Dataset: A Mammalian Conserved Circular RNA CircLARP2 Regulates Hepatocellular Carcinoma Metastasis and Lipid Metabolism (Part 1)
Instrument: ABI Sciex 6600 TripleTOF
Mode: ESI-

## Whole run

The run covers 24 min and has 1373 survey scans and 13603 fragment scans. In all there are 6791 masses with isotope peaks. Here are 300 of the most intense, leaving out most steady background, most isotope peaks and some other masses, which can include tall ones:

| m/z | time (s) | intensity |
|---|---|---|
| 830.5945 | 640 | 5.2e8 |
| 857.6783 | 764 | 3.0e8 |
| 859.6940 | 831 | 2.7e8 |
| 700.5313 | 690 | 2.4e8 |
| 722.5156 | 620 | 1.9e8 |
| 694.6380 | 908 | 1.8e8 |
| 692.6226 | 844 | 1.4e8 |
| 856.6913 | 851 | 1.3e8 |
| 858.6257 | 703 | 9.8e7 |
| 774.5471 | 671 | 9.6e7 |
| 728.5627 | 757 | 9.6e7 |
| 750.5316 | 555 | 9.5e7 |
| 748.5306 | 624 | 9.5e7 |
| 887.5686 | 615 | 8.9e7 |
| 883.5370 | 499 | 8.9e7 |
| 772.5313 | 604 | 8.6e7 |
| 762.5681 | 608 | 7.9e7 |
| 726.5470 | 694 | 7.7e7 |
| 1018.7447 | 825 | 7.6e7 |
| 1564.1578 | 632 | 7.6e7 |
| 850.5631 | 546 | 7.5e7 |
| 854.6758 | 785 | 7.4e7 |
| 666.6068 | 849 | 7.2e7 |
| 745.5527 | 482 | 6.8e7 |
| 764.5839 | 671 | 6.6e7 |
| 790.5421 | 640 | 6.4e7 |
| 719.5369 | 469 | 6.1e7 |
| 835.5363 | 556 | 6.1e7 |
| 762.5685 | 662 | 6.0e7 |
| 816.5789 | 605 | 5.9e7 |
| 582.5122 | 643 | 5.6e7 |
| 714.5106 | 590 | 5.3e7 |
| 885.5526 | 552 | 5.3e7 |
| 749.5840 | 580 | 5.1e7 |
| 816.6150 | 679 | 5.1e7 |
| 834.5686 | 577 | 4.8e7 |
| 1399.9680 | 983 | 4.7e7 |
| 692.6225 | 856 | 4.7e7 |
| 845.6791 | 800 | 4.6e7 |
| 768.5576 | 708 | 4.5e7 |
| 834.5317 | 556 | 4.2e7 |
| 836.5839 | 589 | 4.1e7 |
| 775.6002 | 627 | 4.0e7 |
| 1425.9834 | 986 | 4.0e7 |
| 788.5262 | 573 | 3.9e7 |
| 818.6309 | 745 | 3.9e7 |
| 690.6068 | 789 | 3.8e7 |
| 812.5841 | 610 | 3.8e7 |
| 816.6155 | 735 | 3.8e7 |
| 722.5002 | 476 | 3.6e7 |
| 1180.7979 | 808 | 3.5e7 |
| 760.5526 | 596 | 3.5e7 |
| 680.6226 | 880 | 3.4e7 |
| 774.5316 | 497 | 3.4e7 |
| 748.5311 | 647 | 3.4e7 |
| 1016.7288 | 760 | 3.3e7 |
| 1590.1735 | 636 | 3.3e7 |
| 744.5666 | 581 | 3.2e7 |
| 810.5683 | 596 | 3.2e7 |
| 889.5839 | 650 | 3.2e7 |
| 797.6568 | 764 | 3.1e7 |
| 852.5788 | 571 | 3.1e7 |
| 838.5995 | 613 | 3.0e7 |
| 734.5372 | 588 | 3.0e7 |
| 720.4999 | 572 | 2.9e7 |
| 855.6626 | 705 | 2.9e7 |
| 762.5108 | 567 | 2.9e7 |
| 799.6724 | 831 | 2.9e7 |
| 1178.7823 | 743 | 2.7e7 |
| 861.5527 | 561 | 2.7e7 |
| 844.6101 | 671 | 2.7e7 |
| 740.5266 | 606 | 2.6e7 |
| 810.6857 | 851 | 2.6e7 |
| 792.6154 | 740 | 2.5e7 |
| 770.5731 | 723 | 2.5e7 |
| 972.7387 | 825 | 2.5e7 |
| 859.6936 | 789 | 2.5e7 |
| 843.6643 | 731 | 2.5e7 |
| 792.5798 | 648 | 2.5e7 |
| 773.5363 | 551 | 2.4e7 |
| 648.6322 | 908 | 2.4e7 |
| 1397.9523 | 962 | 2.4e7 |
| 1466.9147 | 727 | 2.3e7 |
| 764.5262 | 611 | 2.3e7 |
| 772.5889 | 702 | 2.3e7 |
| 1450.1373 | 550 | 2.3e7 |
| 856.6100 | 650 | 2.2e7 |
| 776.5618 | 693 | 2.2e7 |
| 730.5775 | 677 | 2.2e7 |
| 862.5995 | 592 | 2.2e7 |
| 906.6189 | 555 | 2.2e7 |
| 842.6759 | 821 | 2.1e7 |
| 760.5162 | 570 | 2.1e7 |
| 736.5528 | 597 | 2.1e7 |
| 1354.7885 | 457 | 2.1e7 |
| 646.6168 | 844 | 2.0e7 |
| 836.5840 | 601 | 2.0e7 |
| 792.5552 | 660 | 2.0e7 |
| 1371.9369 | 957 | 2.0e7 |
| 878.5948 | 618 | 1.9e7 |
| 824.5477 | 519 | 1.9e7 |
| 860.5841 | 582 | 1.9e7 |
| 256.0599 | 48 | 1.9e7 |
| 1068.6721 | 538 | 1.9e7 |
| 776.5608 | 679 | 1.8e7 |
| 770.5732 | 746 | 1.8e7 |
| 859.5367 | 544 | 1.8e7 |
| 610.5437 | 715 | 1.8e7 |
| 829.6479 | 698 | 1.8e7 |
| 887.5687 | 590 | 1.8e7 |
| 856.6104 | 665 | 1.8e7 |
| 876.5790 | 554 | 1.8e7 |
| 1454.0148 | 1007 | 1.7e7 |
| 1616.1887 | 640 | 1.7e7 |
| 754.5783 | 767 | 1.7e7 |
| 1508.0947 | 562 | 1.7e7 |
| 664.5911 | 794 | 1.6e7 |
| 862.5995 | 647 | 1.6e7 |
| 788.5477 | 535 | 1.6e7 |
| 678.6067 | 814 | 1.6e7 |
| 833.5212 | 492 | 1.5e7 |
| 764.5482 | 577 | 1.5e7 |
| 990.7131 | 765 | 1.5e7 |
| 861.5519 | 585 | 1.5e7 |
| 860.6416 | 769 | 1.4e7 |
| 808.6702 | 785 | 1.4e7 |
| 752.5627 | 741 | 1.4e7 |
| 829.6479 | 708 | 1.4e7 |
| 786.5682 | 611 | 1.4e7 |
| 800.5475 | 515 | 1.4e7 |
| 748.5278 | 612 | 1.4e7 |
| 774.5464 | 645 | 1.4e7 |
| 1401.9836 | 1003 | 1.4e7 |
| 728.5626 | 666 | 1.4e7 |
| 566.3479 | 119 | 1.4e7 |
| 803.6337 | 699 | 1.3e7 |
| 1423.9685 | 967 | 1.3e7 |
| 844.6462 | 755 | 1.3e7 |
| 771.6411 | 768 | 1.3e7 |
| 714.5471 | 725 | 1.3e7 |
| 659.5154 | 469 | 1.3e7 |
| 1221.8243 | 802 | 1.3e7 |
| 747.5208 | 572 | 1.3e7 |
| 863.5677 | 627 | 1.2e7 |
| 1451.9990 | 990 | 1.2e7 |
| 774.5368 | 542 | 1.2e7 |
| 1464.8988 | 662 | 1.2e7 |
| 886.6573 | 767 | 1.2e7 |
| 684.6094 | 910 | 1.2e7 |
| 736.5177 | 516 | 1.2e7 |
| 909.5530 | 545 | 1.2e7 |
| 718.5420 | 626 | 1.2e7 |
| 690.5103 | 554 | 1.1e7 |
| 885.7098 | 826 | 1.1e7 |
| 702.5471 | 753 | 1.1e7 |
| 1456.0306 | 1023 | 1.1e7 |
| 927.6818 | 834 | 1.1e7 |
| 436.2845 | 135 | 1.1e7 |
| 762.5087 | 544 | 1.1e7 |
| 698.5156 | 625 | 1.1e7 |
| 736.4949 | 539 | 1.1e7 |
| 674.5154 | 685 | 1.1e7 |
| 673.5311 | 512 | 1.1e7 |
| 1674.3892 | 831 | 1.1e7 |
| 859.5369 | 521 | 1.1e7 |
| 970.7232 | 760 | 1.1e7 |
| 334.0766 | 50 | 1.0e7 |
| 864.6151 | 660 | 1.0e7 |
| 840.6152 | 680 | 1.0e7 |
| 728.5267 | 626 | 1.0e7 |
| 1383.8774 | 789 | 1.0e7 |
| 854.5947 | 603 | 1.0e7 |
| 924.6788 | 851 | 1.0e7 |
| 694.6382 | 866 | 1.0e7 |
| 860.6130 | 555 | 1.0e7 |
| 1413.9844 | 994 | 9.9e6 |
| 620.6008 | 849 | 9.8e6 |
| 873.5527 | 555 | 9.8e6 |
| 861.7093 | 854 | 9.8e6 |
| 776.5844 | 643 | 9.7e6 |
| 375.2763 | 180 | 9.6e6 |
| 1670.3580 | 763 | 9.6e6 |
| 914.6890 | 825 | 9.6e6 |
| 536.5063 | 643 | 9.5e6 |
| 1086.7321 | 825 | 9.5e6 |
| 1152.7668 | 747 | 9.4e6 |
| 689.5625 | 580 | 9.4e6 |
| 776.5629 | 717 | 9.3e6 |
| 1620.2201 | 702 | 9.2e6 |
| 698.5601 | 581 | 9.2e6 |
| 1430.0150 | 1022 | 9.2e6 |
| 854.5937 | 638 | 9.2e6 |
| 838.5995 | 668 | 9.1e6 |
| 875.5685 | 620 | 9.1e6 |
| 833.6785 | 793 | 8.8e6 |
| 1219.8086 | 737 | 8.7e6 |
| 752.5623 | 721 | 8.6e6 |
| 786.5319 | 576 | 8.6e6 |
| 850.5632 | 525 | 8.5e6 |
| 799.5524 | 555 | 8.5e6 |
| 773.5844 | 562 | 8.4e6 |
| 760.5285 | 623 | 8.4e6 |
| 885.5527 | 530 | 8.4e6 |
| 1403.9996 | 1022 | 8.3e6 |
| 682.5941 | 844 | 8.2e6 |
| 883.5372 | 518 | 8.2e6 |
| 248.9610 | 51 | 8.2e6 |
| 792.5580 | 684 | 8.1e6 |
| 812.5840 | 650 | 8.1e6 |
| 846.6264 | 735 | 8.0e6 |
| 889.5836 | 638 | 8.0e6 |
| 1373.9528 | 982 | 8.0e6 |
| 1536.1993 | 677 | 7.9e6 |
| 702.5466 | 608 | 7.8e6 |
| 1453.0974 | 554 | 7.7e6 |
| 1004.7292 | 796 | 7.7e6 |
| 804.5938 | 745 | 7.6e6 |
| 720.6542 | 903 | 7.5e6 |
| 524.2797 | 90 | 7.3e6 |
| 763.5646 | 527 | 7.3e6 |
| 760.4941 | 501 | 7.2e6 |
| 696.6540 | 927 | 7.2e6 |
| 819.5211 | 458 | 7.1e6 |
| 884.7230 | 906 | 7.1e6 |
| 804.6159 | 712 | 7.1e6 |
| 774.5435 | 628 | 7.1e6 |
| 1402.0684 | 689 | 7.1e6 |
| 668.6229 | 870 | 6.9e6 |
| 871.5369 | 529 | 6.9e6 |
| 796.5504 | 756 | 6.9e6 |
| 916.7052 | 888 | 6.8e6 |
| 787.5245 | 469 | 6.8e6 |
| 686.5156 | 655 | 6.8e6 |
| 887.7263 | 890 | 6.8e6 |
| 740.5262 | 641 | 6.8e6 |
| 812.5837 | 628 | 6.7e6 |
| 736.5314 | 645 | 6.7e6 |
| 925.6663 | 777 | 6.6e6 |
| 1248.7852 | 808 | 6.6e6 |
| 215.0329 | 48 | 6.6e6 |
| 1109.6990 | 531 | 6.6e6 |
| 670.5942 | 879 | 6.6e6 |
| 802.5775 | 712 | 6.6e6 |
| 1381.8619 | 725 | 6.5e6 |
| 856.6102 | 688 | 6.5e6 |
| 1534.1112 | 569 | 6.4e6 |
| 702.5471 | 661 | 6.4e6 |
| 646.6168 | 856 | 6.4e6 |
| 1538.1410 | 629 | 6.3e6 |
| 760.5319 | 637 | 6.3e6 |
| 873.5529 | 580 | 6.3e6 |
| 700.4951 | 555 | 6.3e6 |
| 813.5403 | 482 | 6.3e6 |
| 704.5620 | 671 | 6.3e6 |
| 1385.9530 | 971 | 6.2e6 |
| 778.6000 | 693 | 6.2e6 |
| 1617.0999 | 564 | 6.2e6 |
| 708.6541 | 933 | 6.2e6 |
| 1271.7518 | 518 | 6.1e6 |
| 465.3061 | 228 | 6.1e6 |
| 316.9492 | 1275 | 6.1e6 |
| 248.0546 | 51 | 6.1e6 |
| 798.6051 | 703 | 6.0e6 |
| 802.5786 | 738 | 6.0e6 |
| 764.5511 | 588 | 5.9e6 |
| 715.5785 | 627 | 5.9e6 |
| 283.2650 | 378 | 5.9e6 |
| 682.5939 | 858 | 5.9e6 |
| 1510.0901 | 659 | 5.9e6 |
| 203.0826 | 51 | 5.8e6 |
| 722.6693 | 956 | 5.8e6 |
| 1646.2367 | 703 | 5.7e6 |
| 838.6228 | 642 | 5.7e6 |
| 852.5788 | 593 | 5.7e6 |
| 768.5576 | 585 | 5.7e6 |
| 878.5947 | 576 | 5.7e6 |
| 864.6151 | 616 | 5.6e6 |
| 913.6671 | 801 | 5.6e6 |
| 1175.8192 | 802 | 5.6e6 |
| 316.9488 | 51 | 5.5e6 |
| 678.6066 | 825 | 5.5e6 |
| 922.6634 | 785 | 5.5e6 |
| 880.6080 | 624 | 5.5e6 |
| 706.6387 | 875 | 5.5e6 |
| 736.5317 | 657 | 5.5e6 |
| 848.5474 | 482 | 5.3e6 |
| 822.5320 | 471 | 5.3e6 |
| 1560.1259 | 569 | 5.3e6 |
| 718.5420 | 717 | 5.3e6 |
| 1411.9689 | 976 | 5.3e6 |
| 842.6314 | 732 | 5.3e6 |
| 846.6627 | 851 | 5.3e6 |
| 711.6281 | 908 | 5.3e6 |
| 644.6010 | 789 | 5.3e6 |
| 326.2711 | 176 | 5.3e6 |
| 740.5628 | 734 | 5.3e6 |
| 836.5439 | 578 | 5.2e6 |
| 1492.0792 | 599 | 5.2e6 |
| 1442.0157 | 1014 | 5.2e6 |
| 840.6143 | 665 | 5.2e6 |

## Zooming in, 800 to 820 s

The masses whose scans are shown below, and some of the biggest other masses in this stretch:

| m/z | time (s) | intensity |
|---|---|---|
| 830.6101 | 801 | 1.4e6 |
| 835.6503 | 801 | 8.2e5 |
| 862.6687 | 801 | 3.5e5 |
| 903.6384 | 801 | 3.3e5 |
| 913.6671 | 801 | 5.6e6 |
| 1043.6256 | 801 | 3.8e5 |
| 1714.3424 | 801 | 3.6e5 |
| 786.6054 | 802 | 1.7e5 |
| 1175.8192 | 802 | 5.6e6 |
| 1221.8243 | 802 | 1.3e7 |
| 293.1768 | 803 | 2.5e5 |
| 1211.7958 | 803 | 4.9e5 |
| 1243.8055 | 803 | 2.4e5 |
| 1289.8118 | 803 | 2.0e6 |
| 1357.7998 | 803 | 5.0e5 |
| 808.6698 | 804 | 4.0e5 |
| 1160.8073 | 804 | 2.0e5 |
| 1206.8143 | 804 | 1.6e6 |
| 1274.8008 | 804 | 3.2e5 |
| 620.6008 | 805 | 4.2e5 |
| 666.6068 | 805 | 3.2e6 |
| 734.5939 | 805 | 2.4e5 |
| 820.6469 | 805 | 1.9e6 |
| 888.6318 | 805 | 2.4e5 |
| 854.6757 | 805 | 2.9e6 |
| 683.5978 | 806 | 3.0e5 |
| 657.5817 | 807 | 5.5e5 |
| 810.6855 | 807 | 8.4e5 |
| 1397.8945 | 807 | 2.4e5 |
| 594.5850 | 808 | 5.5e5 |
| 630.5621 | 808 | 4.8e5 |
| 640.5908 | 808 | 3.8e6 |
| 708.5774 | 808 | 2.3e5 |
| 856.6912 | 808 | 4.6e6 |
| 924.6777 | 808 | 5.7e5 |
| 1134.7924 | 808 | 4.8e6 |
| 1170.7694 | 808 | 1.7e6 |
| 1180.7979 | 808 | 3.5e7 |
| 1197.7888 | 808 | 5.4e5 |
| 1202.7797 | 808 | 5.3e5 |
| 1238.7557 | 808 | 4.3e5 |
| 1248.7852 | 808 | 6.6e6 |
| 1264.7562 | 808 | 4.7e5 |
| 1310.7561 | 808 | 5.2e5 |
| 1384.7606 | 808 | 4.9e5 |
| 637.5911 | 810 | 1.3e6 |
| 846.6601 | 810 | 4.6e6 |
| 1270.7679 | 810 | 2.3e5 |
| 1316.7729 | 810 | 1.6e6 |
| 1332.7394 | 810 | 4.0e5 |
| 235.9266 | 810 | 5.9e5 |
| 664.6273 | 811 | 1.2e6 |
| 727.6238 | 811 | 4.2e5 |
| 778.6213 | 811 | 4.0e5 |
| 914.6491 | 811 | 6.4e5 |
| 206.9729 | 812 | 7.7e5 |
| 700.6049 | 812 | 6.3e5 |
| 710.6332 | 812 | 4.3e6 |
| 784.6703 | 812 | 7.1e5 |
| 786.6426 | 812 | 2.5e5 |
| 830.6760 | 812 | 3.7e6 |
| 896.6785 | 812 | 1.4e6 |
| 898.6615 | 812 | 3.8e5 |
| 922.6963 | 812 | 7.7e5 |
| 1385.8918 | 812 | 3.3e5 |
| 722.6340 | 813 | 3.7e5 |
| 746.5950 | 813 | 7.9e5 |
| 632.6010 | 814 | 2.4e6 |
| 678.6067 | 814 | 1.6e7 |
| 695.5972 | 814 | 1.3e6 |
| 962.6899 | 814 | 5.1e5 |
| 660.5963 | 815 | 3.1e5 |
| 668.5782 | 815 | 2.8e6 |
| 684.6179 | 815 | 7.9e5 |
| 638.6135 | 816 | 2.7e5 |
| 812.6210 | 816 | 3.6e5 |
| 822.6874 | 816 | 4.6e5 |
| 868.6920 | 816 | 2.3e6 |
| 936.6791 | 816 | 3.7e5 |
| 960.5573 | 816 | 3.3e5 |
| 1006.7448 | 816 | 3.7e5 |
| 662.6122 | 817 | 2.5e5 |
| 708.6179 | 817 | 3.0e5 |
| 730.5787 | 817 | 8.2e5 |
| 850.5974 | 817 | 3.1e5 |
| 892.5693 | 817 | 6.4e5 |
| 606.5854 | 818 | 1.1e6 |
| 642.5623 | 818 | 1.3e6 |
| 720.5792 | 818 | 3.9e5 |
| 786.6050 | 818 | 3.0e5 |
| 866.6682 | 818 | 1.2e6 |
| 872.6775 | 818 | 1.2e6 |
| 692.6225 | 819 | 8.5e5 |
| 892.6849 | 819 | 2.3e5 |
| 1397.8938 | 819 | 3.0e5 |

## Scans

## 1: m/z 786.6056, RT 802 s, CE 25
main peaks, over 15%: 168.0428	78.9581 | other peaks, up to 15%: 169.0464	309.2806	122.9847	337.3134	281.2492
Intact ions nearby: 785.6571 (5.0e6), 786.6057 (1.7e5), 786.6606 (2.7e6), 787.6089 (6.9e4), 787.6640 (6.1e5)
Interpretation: Likely formula C44H86NO8P ([M-H]-, ion C44H85NO8P-). Confidence 0.73. Likely class: Glycerophospholipids. The spectrum may be mixed.
Peaks:
- 309.2806 C20H37O2-
- 281.2492 C18H33O2-
- 168.0428 C4H11NO4P-
- 122.9847 C2H4O4P-

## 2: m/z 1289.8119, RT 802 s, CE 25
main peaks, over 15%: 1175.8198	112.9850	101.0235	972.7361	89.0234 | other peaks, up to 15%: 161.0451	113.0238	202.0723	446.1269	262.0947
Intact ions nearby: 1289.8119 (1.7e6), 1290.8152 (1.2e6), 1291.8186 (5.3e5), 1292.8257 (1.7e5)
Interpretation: Ion formula C64H118N2NaO22-; adduct and structure open. Another ion of the same compound would help confirm this. Confidence 0.95.
Peaks:
- 1175.8198 C62H115N2O18-
- 262.0947 C10H16NO7-
- 202.0723 C8H12NO5-
- 161.0451 C6H9O5-
- 113.0238 C5H5O3-
- 112.9850 C2H2NaO4-

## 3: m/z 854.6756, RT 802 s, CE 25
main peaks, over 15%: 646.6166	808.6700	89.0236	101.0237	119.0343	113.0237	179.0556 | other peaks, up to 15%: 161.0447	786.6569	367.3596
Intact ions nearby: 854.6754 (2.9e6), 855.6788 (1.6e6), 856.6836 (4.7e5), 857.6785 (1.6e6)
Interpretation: Ion formula C49H92NO10-; adduct and structure open. Confidence 1.00.
Peaks:
- 808.6700 C48H90NO8- (loss of CH2O2)
- 646.6166 C42H80NO3-
- 367.3596 C24H47O2-
- 179.0556 C6H11O6-

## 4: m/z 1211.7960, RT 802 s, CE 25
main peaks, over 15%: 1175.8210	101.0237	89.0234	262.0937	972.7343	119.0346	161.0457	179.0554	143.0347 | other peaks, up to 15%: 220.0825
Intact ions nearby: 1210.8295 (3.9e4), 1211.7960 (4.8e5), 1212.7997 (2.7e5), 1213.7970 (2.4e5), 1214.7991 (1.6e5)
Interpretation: Likely formula C62H116N2O18 ([M+Cl]-, ion C62H116ClN2O18-). Confidence 0.74. Likely class: Sphingolipids.
Peaks:
- 1175.8210 C62H115N2O18- (loss of HCl)
- 262.0937 C10H16NO7-
- 220.0825 C8H14NO6-
- 161.0457 C6H9O5-
- 143.0347 C6H7O4-
- 119.0346 C4H7O4-
- 101.0237 C4H5O3-

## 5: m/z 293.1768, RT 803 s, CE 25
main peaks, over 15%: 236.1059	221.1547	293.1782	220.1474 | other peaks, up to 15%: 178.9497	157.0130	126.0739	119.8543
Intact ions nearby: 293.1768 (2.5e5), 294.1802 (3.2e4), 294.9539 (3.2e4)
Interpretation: Ion formula C17H25O4-; adduct and structure open. Confidence 1.00.
Peaks:
- 293.1782 C17H25O4- (precursor)
- 236.1059 C13H16O4-•
- 221.1547 C14H21O2- (loss of C3H4O2)
- 220.1474 C14H20O2-•

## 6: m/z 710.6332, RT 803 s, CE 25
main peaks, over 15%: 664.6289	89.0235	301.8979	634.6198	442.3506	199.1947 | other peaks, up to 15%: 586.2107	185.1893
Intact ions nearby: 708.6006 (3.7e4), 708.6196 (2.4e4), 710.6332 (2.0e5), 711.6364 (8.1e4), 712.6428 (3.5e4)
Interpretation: Ion formula C43H84NO6-; adduct and structure open.

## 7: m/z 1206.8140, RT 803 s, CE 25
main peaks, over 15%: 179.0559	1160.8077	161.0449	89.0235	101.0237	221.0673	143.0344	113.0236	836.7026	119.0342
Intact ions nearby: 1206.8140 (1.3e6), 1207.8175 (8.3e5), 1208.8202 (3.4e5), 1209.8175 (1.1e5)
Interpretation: Best ion formula, uncertain: C63H116NO20-. Another ion of the same compound would help confirm this.

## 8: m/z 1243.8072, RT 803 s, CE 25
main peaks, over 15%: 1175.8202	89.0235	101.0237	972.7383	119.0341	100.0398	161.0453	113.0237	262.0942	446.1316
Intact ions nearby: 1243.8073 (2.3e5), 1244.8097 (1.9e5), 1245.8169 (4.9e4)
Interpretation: Appears at about the same time as scan 4, and together they fit one molecule, C62H116N2O18, as [M+Cl]- there and [M-H+HCOONa]- here. So this ion is probably C63H116N2NaO20-.
Peaks:
- 1175.8202 C62H115N2O18- (loss of CHNaO2)
- 446.1316 C18H24NO12-
- 262.0942 C10H16NO7-
- 161.0453 C6H9O5-
- 101.0237 C4H5O3-
- 100.0398 C4H6NO2-

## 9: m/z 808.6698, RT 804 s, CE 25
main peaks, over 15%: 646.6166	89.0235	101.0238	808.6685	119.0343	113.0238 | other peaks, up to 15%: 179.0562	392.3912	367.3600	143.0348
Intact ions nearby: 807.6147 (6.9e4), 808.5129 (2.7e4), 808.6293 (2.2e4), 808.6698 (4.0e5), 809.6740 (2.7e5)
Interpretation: Lipid HexCer 42:2;O2 (C48H91NO8, [M-H]-); chains and positions are not fixed. Confidence 0.90.
Peaks:
- 808.6685 C48H90NO8- (precursor)
- 646.6166 C42H80NO3-
- 392.3912 C26H50NO-
- 367.3600 C24H47O2-
- 179.0562 C6H11O6-
- 143.0348 C6H7O4-
- 119.0343 C4H7O4-
- 113.0238 C5H5O3-
- 101.0238 C4H5O3-

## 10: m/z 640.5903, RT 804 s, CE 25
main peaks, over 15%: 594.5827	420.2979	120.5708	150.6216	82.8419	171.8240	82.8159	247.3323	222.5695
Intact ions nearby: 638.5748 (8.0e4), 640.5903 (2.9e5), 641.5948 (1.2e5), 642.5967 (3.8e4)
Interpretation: Ion formula C39H78NO5-; adduct and structure open. Some main peaks are unassigned, so the spectrum may be mixed.

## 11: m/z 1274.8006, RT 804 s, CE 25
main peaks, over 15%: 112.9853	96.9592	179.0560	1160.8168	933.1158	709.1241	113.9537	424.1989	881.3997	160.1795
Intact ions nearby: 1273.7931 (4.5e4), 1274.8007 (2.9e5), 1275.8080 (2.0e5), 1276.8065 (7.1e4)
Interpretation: Elutes with scan 7, and the two masses fit one molecule, C62H115NO18, as [M+HCOO]- there and [M+HCOO+HCOONa]- here. Without that clue: Best ion formula, uncertain: C64H115F3NO20-. Another ion of the same compound would help confirm this.

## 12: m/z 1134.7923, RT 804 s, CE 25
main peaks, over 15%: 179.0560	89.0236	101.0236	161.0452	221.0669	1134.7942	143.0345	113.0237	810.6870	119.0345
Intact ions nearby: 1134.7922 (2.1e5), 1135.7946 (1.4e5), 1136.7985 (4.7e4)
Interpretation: Likely formula C60H113NO18 ([M-H]-, ion C60H112NO18-). Confidence 0.95. Likely class: Sphingolipids.
Candidates for C60H113NO18 [M-H]-, with the chance of each:
- CCCCCCCCCCCCCC=CC(O)C(COC1OC(CO)C(OC2OC(CO)C(OC3OC(CO)C(O)C(O)C3O)C(O)C2O)C(O)C1O)NC(=O)CCCCCCCCCCCCCCCCCCCCCCC 0.05
- CCCCCCCCCCCCCC=CC(O)C(COC1OC(CO)C(O)C(OC2OC(CO)C(O)C(O)C2O)C1OC1OC(CO)C(O)C(O)C1O)NC(=O)CCCCCCCCCCCCCCCCCCCCCCC 0.04
- CCCCCCCCCCCCCC=CC(O)C(COC1OC(COC2OC(CO)C(OC3OC(CO)C(O)C(O)C3O)C(O)C2O)C(O)C(O)C1O)NC(=O)CCCCCCCCCCCCCCCCCCCCCCC 0.03
- other 0.88
Peaks:
- 1134.7942 C60H112NO18- (precursor)
- 810.6870 C48H92NO8-
- 221.0669 C8H13O7-
- 179.0560 C6H11O6-
- 161.0452 C6H9O5-
- 143.0345 C6H7O4-
- 119.0345 C4H7O4-

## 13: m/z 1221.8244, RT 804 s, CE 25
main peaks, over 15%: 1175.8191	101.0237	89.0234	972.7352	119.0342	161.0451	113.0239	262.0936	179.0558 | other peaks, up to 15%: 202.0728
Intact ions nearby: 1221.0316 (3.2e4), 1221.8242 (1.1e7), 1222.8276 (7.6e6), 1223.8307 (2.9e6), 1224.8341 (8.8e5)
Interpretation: Appears at about the same time as scan 4, and together they fit one molecule, C62H116N2O18, as [M+Cl]- there and [M+HCOO]- here. So this ion is probably C63H117N2O20-.
Peaks:
- 1175.8191 C62H115N2O18- (loss of CH2O2)
- 262.0936 C10H16NO7-
- 202.0728 C8H12NO5-
- 179.0558 C6H11O6-
- 161.0451 C6H9O5-
- 113.0239 C5H5O3-

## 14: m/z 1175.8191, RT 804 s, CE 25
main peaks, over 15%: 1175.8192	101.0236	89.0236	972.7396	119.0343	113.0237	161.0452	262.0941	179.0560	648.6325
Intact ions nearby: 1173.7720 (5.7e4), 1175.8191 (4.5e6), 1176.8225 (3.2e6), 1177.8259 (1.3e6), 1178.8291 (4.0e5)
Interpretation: Appears at about the same time as scan 4, and together they fit one molecule, C62H116N2O18, as [M+Cl]- there and [M-H]- here. So this ion is probably C62H115N2O18-.

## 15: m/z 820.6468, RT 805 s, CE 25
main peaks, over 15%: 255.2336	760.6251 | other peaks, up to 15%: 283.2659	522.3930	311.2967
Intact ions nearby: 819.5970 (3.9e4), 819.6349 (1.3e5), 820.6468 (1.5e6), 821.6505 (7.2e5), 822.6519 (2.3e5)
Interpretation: A weak lead: PC O-36:0, C44H90NO7P, [M+HCOO]-. Confidence 0.62.
Peaks:
- 760.6251 C43H87NO7P- (loss of C2H4O2)
- 522.3930 C27H57NO6P-
- 283.2659 C18H35O2-
- 255.2336 C16H31O2-

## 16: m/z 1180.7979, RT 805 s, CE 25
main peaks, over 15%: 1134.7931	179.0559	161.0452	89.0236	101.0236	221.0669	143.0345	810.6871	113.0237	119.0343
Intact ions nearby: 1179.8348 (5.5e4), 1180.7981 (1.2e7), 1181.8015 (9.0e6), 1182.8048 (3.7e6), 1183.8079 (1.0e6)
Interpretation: Comes out with scan 12, and the two masses fit one molecule, C60H113NO18, as [M-H]- there and [M+HCOO]- here. The ion is then C61H114NO20-.
Peaks:
- 1134.7931 C60H112NO18- (loss of CH2O2)
- 810.6871 C48H92NO8-
- 221.0669 C8H13O7-
- 179.0559 C6H11O6-
- 161.0452 C6H9O5-
- 143.0345 C6H7O4-

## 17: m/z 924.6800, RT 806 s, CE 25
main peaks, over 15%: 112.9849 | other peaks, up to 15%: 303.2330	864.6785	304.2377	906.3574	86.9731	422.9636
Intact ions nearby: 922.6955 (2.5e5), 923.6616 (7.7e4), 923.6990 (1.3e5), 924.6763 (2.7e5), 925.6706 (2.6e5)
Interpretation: Best ion formula, uncertain: C50H95NNaO12-. Another ion of the same compound would help confirm this.

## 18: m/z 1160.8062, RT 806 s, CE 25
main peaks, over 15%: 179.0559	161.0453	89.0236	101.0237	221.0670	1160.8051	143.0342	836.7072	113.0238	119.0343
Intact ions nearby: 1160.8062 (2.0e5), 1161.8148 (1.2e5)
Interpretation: Elutes with scan 7, and together they fit one molecule, C62H115NO18, as [M+HCOO]- there and [M-H]- here. Tentatively iGb3Cer d18:1/26:1, CCCCCCCCC=CCCCCCCCCCCCCCCCC(=O)NC(COC1OC(CO)C(OC2OC(CO)C(O)C(OC3OC(CO)C(O)C(O)C3O)C2O)C(O)C1O)C(O)C=CCCCCCCCCCCCCC or a related isomer (C62H115NO18, [M-H]-). Confidence 0.51.
Peaks:
- 1160.8051 C62H114NO18- (precursor)
- 221.0670 C8H13O7-
- 179.0559 C6H11O6-
- 161.0453 C6H9O5-
- 113.0238 C5H5O3-

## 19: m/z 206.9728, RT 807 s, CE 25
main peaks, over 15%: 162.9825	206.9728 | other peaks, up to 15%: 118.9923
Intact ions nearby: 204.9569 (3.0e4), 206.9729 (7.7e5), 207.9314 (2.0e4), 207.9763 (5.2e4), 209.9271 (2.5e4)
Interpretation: Likely inorganic or metal-containing ion. Confidence 0.80.

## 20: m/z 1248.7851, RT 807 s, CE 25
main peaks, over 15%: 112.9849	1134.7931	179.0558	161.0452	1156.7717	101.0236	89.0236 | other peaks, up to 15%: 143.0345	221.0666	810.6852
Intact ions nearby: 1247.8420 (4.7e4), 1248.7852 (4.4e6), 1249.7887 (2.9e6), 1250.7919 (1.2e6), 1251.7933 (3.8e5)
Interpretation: Appears at about the same time as scan 12, and together they fit one molecule, C60H113NO18, as [M-H]- there and [M+CF3COO]- here. Without that clue: Ion formula C62H115NNaO22-; adduct and structure open. Another ion of the same compound would help confirm this. Confidence 0.96.
Peaks:
- 1156.7717 C60H111NNaO18- (loss of C2H4O4)
- 1134.7931 C60H112NO18-
- 810.6852 C48H92NO8-
- 221.0666 C8H13O7-
- 179.0558 C6H11O6-
- 161.0452 C6H9O5-
- 143.0345 C6H7O4-

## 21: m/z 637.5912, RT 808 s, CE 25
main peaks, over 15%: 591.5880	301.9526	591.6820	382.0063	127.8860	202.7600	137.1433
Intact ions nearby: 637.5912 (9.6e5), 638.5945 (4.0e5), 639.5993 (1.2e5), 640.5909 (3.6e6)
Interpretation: Best ion formula, uncertain: C39H77N2O4-. Some main peaks are unassigned, so the spectrum may be mixed.

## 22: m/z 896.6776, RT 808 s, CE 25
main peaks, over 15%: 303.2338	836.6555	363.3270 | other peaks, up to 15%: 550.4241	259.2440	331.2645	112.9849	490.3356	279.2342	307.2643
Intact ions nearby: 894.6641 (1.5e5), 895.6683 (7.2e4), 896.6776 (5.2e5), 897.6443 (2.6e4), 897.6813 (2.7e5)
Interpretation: Probably PC O-42:4, C50H94NO7P, as [M+HCOO]-. Confidence 0.70.
Peaks:
- 836.6555 C49H91NO7P- (loss of C2H4O2)
- 550.4241 C29H61NO6P-
- 363.3270 C24H43O2-
- 331.2645 C22H35O2-
- 307.2643 C20H35O2-
- 303.2338 C20H31O2-
- 279.2342 C18H31O2-
- 259.2440 C19H31-

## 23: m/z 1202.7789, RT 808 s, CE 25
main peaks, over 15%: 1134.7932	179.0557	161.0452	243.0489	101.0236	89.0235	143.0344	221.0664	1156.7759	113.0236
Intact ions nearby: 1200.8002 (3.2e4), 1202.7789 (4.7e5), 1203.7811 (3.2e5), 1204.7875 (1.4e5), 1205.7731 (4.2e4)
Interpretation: Elutes with scan 12, and together they fit one molecule, C60H113NO18, as [M-H]- there and [M-H+HCOONa]- here. So this ion is probably C61H113NNaO20-.
Peaks:
- 1156.7759 C60H111NNaO18- (loss of CH2O2)
- 1134.7932 C60H112NO18- (loss of CHNaO2)
- 243.0489 C8H12NaO7-
- 221.0664 C8H13O7-
- 179.0557 C6H11O6-
- 161.0452 C6H9O5-
- 143.0344 C6H7O4-

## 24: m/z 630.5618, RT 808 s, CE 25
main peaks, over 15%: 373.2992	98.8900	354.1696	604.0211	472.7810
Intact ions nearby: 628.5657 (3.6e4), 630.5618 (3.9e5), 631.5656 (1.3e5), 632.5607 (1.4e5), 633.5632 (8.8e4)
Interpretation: Comes out with scan 10, and together they fit one molecule, C38H77NO3, as [M+HCOO]- there and [M+Cl]- here. So this ion is probably C38H77ClNO3-.

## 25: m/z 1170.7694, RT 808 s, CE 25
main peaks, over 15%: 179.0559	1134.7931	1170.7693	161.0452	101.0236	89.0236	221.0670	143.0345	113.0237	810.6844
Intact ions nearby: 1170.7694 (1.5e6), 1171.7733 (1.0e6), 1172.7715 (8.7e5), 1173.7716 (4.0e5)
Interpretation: Comes out with scan 12, and together they fit one molecule, C60H113NO18, as [M-H]- there and [M+Cl]- here. The ion is then C60H113ClNO18-.
Candidates for C60H113NO18 [M+Cl]-, with the chance of each:
- CCCCCCCCCCCCCC=CC(O)C(COC1OC(CO)C(OC2OC(CO)C(OC3OC(CO)C(O)C(O)C3O)C(O)C2O)C(O)C1O)NC(=O)CCCCCCCCCCCCCCCCCCCCCCC 0.13
- CCCCCCCCCCCCCC=CC(O)C(COC1OC(COC2OC(CO)C(OC3OC(CO)C(O)C(O)C3O)C(O)C2O)C(O)C(O)C1O)NC(=O)CCCCCCCCCCCCCCCCCCCCCCC 0.09
- other 0.78
Peaks:
- 1170.7693 C60H113ClNO18- (precursor)
- 1134.7931 C60H112NO18- (loss of HCl)
- 810.6844 C48H92NO8-
- 221.0670 C8H13O7-
- 179.0559 C6H11O6-
- 161.0452 C6H9O5-
- 143.0345 C6H7O4-

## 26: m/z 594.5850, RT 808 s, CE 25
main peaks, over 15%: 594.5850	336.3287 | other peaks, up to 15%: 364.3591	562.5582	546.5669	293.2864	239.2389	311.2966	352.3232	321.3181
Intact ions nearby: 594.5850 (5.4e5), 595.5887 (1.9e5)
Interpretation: Elutes with scan 10, and the two masses fit one molecule, C38H77NO3, as [M+HCOO]- there and [M-H]- here. That would make the ion C38H76NO3-.
Peaks:
- 594.5850 C38H76NO3- (precursor)
- 562.5582 C37H72NO2- (loss of CH4O)
- 364.3591 C24H46NO-
- 352.3232 C22H42NO2-
- 336.3287 C22H42NO-
- 321.3181 C22H41O-
- 311.2966 C20H39O2-
- 293.2864 C20H37O-
- 239.2389 C16H31O-

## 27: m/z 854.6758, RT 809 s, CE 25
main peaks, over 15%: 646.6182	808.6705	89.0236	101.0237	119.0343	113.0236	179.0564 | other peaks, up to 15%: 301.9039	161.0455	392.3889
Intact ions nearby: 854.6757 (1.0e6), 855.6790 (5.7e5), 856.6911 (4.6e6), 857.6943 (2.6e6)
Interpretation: Ion formula C49H92NO10-; adduct and structure open. Confidence 1.00.
Peaks:
- 808.6705 C48H90NO8- (loss of CH2O2)
- 179.0564 C6H11O6-
- 161.0455 C6H9O5-
- 119.0343 C4H7O4-
- 101.0237 C4H5O3-

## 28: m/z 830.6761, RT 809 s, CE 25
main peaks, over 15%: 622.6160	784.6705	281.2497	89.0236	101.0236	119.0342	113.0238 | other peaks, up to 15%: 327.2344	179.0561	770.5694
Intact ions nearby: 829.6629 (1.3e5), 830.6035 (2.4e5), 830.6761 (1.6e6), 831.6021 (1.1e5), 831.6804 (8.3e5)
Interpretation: Ion formula C47H92NO10-; adduct and structure open. Confidence 0.99. Likely class: Sphingolipids.
Peaks:
- 784.6705 C46H90NO8- (loss of CH2O2)
- 622.6160 C40H80NO3-
- 327.2344 C22H31O2-
- 281.2497 C18H33O2-
- 179.0561 C6H11O6-
- 113.0238 C5H5O3-

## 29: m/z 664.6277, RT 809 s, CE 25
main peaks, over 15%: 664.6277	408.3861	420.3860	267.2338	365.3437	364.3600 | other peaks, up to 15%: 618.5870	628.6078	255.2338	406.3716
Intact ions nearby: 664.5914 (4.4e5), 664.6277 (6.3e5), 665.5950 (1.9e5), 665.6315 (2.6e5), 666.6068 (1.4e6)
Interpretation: Elutes with scan 6, and together they fit one molecule, C42H83NO4, as [M+HCOO]- there and [M-H]- here. So this ion is probably C42H82NO4-.
Peaks:
- 664.6277 C42H82NO4- (precursor)
- 420.3860 C27H50NO2-
- 408.3861 C26H50NO2-
- 365.3437 C24H45O2-
- 364.3600 C24H46NO-
- 267.2338 C17H31O2-
- 255.2338 C16H31O2-

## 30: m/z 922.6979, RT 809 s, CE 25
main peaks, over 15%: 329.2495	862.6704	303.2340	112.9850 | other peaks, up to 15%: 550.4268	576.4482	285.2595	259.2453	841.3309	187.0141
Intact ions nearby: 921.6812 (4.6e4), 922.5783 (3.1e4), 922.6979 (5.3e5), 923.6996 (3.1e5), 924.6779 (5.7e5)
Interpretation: Ion formula C53H97NO9P-; adduct and structure open. Confidence 0.97. Likely class: Glycerophospholipids.
Peaks:
- 862.6704 C51H93NO7P- (loss of C2H4O2)
- 550.4268 C29H61NO6P-
- 329.2495 C22H33O2-
- 303.2340 C20H31O2-
- 285.2595 C21H33-

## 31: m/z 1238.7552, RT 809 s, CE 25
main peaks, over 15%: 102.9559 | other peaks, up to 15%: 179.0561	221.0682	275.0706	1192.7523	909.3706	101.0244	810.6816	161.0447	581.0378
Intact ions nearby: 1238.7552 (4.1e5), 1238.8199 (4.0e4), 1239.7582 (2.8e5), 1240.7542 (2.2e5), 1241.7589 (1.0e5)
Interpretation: Best ion formula, uncertain: C61H114ClNNaO20-. Another ion of the same compound would help confirm this.

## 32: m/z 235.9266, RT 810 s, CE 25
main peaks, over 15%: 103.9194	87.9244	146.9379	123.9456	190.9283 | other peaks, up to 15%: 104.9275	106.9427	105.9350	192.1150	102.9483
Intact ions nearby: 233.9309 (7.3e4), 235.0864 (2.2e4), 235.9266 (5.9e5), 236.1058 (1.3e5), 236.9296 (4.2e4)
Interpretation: Likely inorganic or metal-containing ion. Confidence 0.80.

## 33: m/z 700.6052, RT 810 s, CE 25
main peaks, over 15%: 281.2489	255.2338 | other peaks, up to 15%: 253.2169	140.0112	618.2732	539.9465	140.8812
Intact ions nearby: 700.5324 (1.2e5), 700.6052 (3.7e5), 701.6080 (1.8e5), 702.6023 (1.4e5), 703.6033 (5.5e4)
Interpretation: Appears at about the same time as scan 6, and together they fit one molecule, C42H83NO4, as [M+HCOO]- there and [M+Cl]- here. A weak lead: Cer 42:1;O3, C42H83NO4, [M+Cl]-. Another ion of the same compound would help confirm this. Confidence 0.68.
Peaks:
- 281.2489 C18H33O2-
- 255.2338 C16H31O2-

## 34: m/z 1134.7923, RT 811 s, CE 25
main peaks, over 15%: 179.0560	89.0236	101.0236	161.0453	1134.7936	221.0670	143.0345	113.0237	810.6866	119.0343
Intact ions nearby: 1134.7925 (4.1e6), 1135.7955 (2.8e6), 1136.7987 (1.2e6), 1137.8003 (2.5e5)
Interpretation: Likely formula C60H113NO18 ([M-H]-, ion C60H112NO18-). Confidence 0.95. Likely class: Sphingolipids.
Candidates for C60H113NO18 [M-H]-, with the chance of each:
- CCCCCCCCCCCCCC=CC(O)C(COC1OC(CO)C(OC2OC(CO)C(OC3OC(CO)C(O)C(O)C3O)C(O)C2O)C(O)C1O)NC(=O)CCCCCCCCCCCCCCCCCCCCCCC 0.05
- CCCCCCCCCCCCCC=CC(O)C(COC1OC(CO)C(O)C(OC2OC(CO)C(O)C(O)C2O)C1OC1OC(CO)C(O)C(O)C1O)NC(=O)CCCCCCCCCCCCCCCCCCCCCCC 0.04
- CCCCCCCCCCCCCC=CC(O)C(COC1OC(COC2OC(CO)C(OC3OC(CO)C(O)C(O)C3O)C(O)C2O)C(O)C(O)C1O)NC(=O)CCCCCCCCCCCCCCCCCCCCCCC 0.03
- other 0.88
Peaks:
- 1134.7936 C60H112NO18- (precursor)
- 810.6866 C48H92NO8-
- 221.0670 C8H13O7-
- 179.0560 C6H11O6-
- 161.0453 C6H9O5-
- 143.0345 C6H7O4-

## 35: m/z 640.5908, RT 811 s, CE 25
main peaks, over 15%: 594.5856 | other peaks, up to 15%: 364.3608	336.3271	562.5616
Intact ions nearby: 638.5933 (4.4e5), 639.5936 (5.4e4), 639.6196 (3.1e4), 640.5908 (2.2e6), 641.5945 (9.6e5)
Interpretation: Ion formula C39H78NO5-; adduct and structure open. Confidence 1.00. Likely class: Sphingolipids.
Peaks:
- 594.5856 C38H76NO3- (loss of CH2O2)

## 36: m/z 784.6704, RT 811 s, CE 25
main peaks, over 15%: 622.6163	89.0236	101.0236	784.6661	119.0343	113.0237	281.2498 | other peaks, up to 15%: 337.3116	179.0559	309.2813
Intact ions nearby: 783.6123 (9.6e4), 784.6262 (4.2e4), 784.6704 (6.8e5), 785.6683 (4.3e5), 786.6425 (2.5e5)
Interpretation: Appears at about the same time as scan 28, and the two masses fit one molecule, C46H91NO8, as [M+HCOO]- there and [M-H]- here. So this ion is probably C46H90NO8-.

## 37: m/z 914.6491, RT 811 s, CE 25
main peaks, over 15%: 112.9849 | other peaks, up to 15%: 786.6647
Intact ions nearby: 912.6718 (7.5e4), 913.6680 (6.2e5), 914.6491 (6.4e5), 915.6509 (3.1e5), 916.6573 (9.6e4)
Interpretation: Best ion formula, uncertain: C48H94NNaO11P-. Another ion of the same compound would help confirm this.

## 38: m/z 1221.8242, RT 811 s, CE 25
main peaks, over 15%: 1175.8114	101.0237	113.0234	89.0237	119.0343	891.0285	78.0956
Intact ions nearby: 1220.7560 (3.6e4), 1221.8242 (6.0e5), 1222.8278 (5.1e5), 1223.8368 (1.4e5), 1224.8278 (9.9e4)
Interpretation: Elutes with scan 4, and the two masses fit one molecule, C62H116N2O18, as [M+Cl]- there and [M+HCOO]- here. The ion is then C63H117N2O20-.

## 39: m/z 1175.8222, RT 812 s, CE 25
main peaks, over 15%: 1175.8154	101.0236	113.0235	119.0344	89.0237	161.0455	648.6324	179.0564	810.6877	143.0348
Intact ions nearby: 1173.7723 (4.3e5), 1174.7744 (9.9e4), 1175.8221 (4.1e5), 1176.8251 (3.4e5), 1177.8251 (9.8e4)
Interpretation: Comes out with scan 4, and together they fit one molecule, C62H116N2O18, as [M+Cl]- there and [M-H]- here. The ion is then C62H115N2O18-.
Peaks:
- 1175.8154 C62H115N2O18- (precursor)
- 810.6877 C51H90N2O5-•
- 179.0564 C6H11O6-
- 161.0455 C6H9O5-
- 143.0348 C6H7O4-
- 119.0344 C4H7O4-
- 89.0237 C3H5O3-

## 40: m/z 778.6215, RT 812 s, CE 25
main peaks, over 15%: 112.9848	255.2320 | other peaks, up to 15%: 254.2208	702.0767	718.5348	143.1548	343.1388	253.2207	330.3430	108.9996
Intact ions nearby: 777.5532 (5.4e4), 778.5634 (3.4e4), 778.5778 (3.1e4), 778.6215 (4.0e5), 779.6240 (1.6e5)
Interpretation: Comes out with scan 33, and together they fit one molecule, C42H83NO4, as [M+Cl]- there and [M+CF3COO]- here. The ion is then C44H83F3NO6-.

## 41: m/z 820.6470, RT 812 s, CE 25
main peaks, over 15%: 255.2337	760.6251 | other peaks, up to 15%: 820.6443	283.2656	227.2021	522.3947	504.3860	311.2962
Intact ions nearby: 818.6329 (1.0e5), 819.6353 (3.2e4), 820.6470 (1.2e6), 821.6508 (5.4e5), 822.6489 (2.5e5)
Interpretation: A weak lead: PC O-36:0, C44H90NO7P, [M+HCOO]-. Confidence 0.62.
Peaks:
- 820.6443 C45H91NO9P- (precursor)
- 760.6251 C43H87NO7P- (loss of C2H4O2)
- 522.3947 C27H57NO6P-
- 283.2656 C18H35O2-
- 255.2337 C16H31O2-
- 227.2021 C14H27O2-

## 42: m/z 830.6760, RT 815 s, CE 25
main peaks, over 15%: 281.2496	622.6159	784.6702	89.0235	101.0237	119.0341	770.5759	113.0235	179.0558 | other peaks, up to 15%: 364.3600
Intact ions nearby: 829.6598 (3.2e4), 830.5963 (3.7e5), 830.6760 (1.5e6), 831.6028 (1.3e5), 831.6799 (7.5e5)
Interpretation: Appears at about the same time as scan 36, and together they fit one molecule, C46H91NO8, as [M-H]- there and [M+HCOO]- here. So this ion is probably C47H92NO10-.
Peaks:
- 784.6702 C46H90NO8- (loss of CH2O2)
- 622.6159 C40H80NO3-
- 364.3600 C24H46NO-
- 281.2496 C18H33O2-
- 179.0558 C6H11O6-

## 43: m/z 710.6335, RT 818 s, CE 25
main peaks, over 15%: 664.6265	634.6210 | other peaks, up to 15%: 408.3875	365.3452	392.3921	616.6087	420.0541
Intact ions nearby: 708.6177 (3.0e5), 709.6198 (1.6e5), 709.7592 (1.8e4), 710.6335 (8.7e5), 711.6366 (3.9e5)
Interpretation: Comes out with scan 33, and the two masses fit one molecule, C42H83NO4, as [M+Cl]- there and [M+HCOO]- here. The ion is then C43H84NO6-.
Peaks:
- 664.6265 C42H82NO4- (loss of CH2O2)

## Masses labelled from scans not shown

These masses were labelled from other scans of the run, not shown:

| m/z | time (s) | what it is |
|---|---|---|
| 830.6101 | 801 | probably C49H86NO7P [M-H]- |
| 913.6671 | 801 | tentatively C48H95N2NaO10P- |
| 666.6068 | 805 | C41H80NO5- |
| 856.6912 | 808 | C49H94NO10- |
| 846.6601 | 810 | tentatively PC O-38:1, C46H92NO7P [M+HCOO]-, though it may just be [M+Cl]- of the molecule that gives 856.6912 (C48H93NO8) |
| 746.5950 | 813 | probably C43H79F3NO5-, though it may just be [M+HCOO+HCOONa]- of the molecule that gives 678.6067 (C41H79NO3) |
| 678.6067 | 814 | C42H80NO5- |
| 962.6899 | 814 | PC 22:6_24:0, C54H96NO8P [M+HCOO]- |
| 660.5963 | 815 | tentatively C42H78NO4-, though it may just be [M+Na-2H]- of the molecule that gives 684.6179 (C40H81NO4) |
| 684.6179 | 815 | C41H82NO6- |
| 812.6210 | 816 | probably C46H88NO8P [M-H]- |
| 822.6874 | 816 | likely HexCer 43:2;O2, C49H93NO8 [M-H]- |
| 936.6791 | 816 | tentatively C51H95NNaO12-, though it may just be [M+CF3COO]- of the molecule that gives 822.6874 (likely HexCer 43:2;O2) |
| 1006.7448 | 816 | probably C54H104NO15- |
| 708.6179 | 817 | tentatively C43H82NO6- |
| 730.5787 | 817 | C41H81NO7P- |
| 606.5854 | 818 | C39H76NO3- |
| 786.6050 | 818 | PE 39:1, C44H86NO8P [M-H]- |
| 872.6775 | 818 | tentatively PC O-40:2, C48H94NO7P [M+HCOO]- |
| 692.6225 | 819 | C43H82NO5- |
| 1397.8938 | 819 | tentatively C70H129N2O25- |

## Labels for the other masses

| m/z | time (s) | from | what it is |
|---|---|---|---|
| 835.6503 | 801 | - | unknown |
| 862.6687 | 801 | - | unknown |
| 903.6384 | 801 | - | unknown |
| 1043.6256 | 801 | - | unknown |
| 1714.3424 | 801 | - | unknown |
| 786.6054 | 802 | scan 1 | probably C44H86NO8P [M-H]- (the spectrum may be mixed) |
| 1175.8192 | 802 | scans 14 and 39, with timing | probably [M-H]- of the molecule that gives 1211.7958 (C62H116N2O18) |
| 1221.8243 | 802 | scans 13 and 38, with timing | probably [M+HCOO]- of the molecule that gives 1211.7958 (C62H116N2O18) |
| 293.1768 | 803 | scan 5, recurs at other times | C17H25O4- (perhaps background, or a peak's tail) |
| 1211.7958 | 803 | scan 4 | probably C62H116N2O18 [M+Cl]- |
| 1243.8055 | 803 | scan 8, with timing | probably [M-H+HCOONa]- of the molecule that gives 1211.7958 (C62H116N2O18) |
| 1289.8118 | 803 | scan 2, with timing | probably C64H118N2NaO22-, though it may just be [M+CF3COO]- of the molecule that gives 1211.7958 (C62H116N2O18) |
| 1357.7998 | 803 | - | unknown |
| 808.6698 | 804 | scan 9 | HexCer 42:2;O2, C48H91NO8 [M-H]- |
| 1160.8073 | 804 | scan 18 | tentatively iGb3Cer d18:1/26:1 or an isomer, C62H115NO18 [M-H]- |
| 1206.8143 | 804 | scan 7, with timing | probably [M+HCOO]- of the molecule that gives 1160.8073 (tentatively iGb3Cer d18:1/26:1 or an isomer) |
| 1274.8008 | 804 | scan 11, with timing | probably [M+CF3COO]- of the molecule that gives 1160.8073 (tentatively iGb3Cer d18:1/26:1 or an isomer) |
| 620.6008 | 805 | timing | probably [M-H]- of the molecule that gives 666.6068 (C40H79NO3) |
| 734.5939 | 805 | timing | probably [M+HCOO+HCOONa]- of the molecule that gives 666.6068 (C40H79NO3) |
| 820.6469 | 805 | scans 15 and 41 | tentatively PC O-36:0, C44H90NO7P [M+HCOO]- |
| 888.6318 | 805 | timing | probably [M+HCOO+HCOONa]- of the molecule that gives 820.6469 (tentatively PC O-36:0) |
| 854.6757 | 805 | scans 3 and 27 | C49H92NO10- |
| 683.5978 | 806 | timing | probably [M+NO3]- of the molecule that gives 666.6068 (C40H79NO3) |
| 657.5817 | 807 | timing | probably [M+NO3]- of the molecule that gives 640.5908 (C38H77NO3) |
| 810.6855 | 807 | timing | probably an in-source fragment of the molecule that gives 1134.7924 (C60H113NO18) |
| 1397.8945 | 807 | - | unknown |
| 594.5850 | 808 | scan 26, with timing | probably [M-H]- of the molecule that gives 640.5908 (C38H77NO3) |
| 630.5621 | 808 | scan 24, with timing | probably [M+Cl]- of the molecule that gives 640.5908 (C38H77NO3) |
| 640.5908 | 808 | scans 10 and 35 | probably C39H78NO5- (the spectrum may be mixed), which with 594.5850, 630.5621, 657.5817 and 708.5774 fits [M+HCOO]- of C38H77NO3 |
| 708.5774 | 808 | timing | probably [M+HCOO+HCOONa]- of the molecule that gives 640.5908 (C38H77NO3) |
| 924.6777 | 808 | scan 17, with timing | probably [M+HCOO+HCOONa]- of the molecule that gives 856.6912 (C48H93NO8) |
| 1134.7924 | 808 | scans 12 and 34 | probably C60H113NO18 [M-H]- |
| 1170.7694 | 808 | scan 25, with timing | probably [M+Cl]- of the molecule that gives 1134.7924 (C60H113NO18) |
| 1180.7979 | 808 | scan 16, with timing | probably [M+HCOO]- of the molecule that gives 1134.7924 (C60H113NO18) |
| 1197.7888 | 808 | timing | probably [M+NO3]- of the molecule that gives 1134.7924 (C60H113NO18) |
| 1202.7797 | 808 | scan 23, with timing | probably [M-H+HCOONa]- of the molecule that gives 1134.7924 (C60H113NO18) |
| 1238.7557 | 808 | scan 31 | tentatively C61H114ClNNaO20- |
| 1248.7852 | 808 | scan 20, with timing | probably C62H115NNaO22-, though it may just be [M+CF3COO]- of the molecule that gives 1134.7924 (C60H113NO18) |
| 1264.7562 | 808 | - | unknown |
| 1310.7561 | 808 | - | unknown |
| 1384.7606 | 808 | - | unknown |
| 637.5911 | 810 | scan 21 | tentatively C39H77N2O4- (the spectrum may be mixed) |
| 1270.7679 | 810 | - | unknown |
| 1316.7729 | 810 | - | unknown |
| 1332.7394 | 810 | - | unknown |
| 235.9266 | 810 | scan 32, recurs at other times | probably an inorganic or metal-containing ion (perhaps background, or a peak's tail) |
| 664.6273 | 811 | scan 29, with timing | probably [M-H]- of the molecule that gives 700.6049 (tentatively Cer 42:1;O3) |
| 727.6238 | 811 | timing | probably [M+NO3]- of the molecule that gives 700.6049 (tentatively Cer 42:1;O3) |
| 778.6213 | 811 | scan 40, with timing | probably [M+CF3COO]- of the molecule that gives 700.6049 (tentatively Cer 42:1;O3) |
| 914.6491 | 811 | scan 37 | tentatively C48H94NNaO11P- |
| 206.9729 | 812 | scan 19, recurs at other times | probably an inorganic or metal-containing ion (perhaps background, or a peak's tail) |
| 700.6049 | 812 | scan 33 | tentatively Cer 42:1;O3, C42H83NO4 [M+Cl]- |
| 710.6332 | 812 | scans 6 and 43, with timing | probably [M+HCOO]- of the molecule that gives 700.6049 (tentatively Cer 42:1;O3) |
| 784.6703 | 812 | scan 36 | probably C46H91NO8 [M-H]- |
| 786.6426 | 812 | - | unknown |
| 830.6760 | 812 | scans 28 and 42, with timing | probably [M+HCOO]- of the molecule that gives 784.6703 (C46H91NO8) |
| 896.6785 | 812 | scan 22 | likely PC O-42:4, C50H94NO7P [M+HCOO]- |
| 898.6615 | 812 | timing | probably [M+CF3COO]- of the molecule that gives 784.6703 (C46H91NO8) |
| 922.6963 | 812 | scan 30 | C53H97NO9P- |
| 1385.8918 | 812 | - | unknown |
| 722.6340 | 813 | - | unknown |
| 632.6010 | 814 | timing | probably [M-H]- of the molecule that gives 678.6067 (C41H79NO3) |
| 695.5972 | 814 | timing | probably [M+NO3]- of the molecule that gives 678.6067 (C41H79NO3) |
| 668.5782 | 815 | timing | probably [M+Cl]- of the molecule that gives 678.6067 (C41H79NO3) |
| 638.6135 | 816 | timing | probably [M-H]- of the molecule that gives 684.6179 (C40H81NO4) |
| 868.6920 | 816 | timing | probably [M+HCOO]- of the molecule that gives 822.6874 (likely HexCer 43:2;O2) |
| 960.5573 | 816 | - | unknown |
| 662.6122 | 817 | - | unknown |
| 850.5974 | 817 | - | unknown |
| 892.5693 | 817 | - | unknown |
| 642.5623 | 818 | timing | probably [M+Cl]- of the molecule that gives 606.5854 (C39H77NO3) |
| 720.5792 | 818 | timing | probably [M+CF3COO]- of the molecule that gives 606.5854 (C39H77NO3) |
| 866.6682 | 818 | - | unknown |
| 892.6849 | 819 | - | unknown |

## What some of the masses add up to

- At 803 s, 4 masses probably come from one molecule, C62H116N2O18: 1211.7958 [M+Cl]-, 1175.8192 [M-H]-, 1221.8243 [M+HCOO]- and 1243.8055 [M-H+HCOONa]-.
- At 804 s, 3 masses probably come from one molecule, tentatively iGb3Cer d18:1/26:1 or an isomer (C62H115NO18): 1160.8073 [M-H]-, 1206.8143 [M+HCOO]- and 1274.8008 [M+CF3COO]-.
- At 805 s, 2 masses probably come from one molecule, tentatively PC O-36:0 (C44H90NO7P): 820.6469 [M+HCOO]- and 888.6318 [M+HCOO+HCOONa]-.
- At 805 s, 4 masses probably come from one molecule, C40H79NO3: 666.6068 [M+HCOO]-, 620.6008 [M-H]-, 683.5978 [M+NO3]- and 734.5939 [M+HCOO+HCOONa]-.
- At 808 s, 6 masses probably come from one molecule, C60H113NO18: 1134.7924 [M-H]-, 1180.7979 [M+HCOO]-, 1170.7694 [M+Cl]-, 1197.7888 [M+NO3]-, 1202.7797 [M-H+HCOONa]- and 810.6855 fragment.
- At 808 s, 5 masses probably come from one molecule, C38H77NO3: 640.5908 [M+HCOO]-, 594.5850 [M-H]-, 630.5621 [M+Cl]-, 657.5817 [M+NO3]- and 708.5774 [M+HCOO+HCOONa]-.
- At 808 s, 2 masses probably come from one molecule, C48H93NO8: 856.6912 [M+HCOO]- and 924.6777 [M+HCOO+HCOONa]-.
- At 812 s, 5 masses probably come from one molecule, tentatively Cer 42:1;O3 (C42H83NO4): 700.6049 [M+Cl]-, 664.6273 [M-H]-, 710.6332 [M+HCOO]-, 727.6238 [M+NO3]- and 778.6213 [M+CF3COO]-.
- At 812 s, 3 masses probably come from one molecule, C46H91NO8: 784.6703 [M-H]-, 830.6760 [M+HCOO]- and 898.6615 [M+CF3COO]-.
- At 814 s, 4 masses probably come from one molecule, C41H79NO3: 678.6067 [M+HCOO]-, 632.6010 [M-H]-, 668.5782 [M+Cl]- and 695.5972 [M+NO3]-.
- At 815 s, 2 masses probably come from one molecule, C40H81NO4: 684.6179 [M+HCOO]- and 638.6135 [M-H]-.
- At 816 s, 2 masses probably come from one molecule, likely HexCer 43:2;O2 (C49H93NO8): 822.6874 [M-H]- and 868.6920 [M+HCOO]-.
- At 818 s, 3 masses probably come from one molecule, C39H77NO3: 606.5854 [M-H]-, 642.5623 [M+Cl]- and 720.5792 [M+CF3COO]-.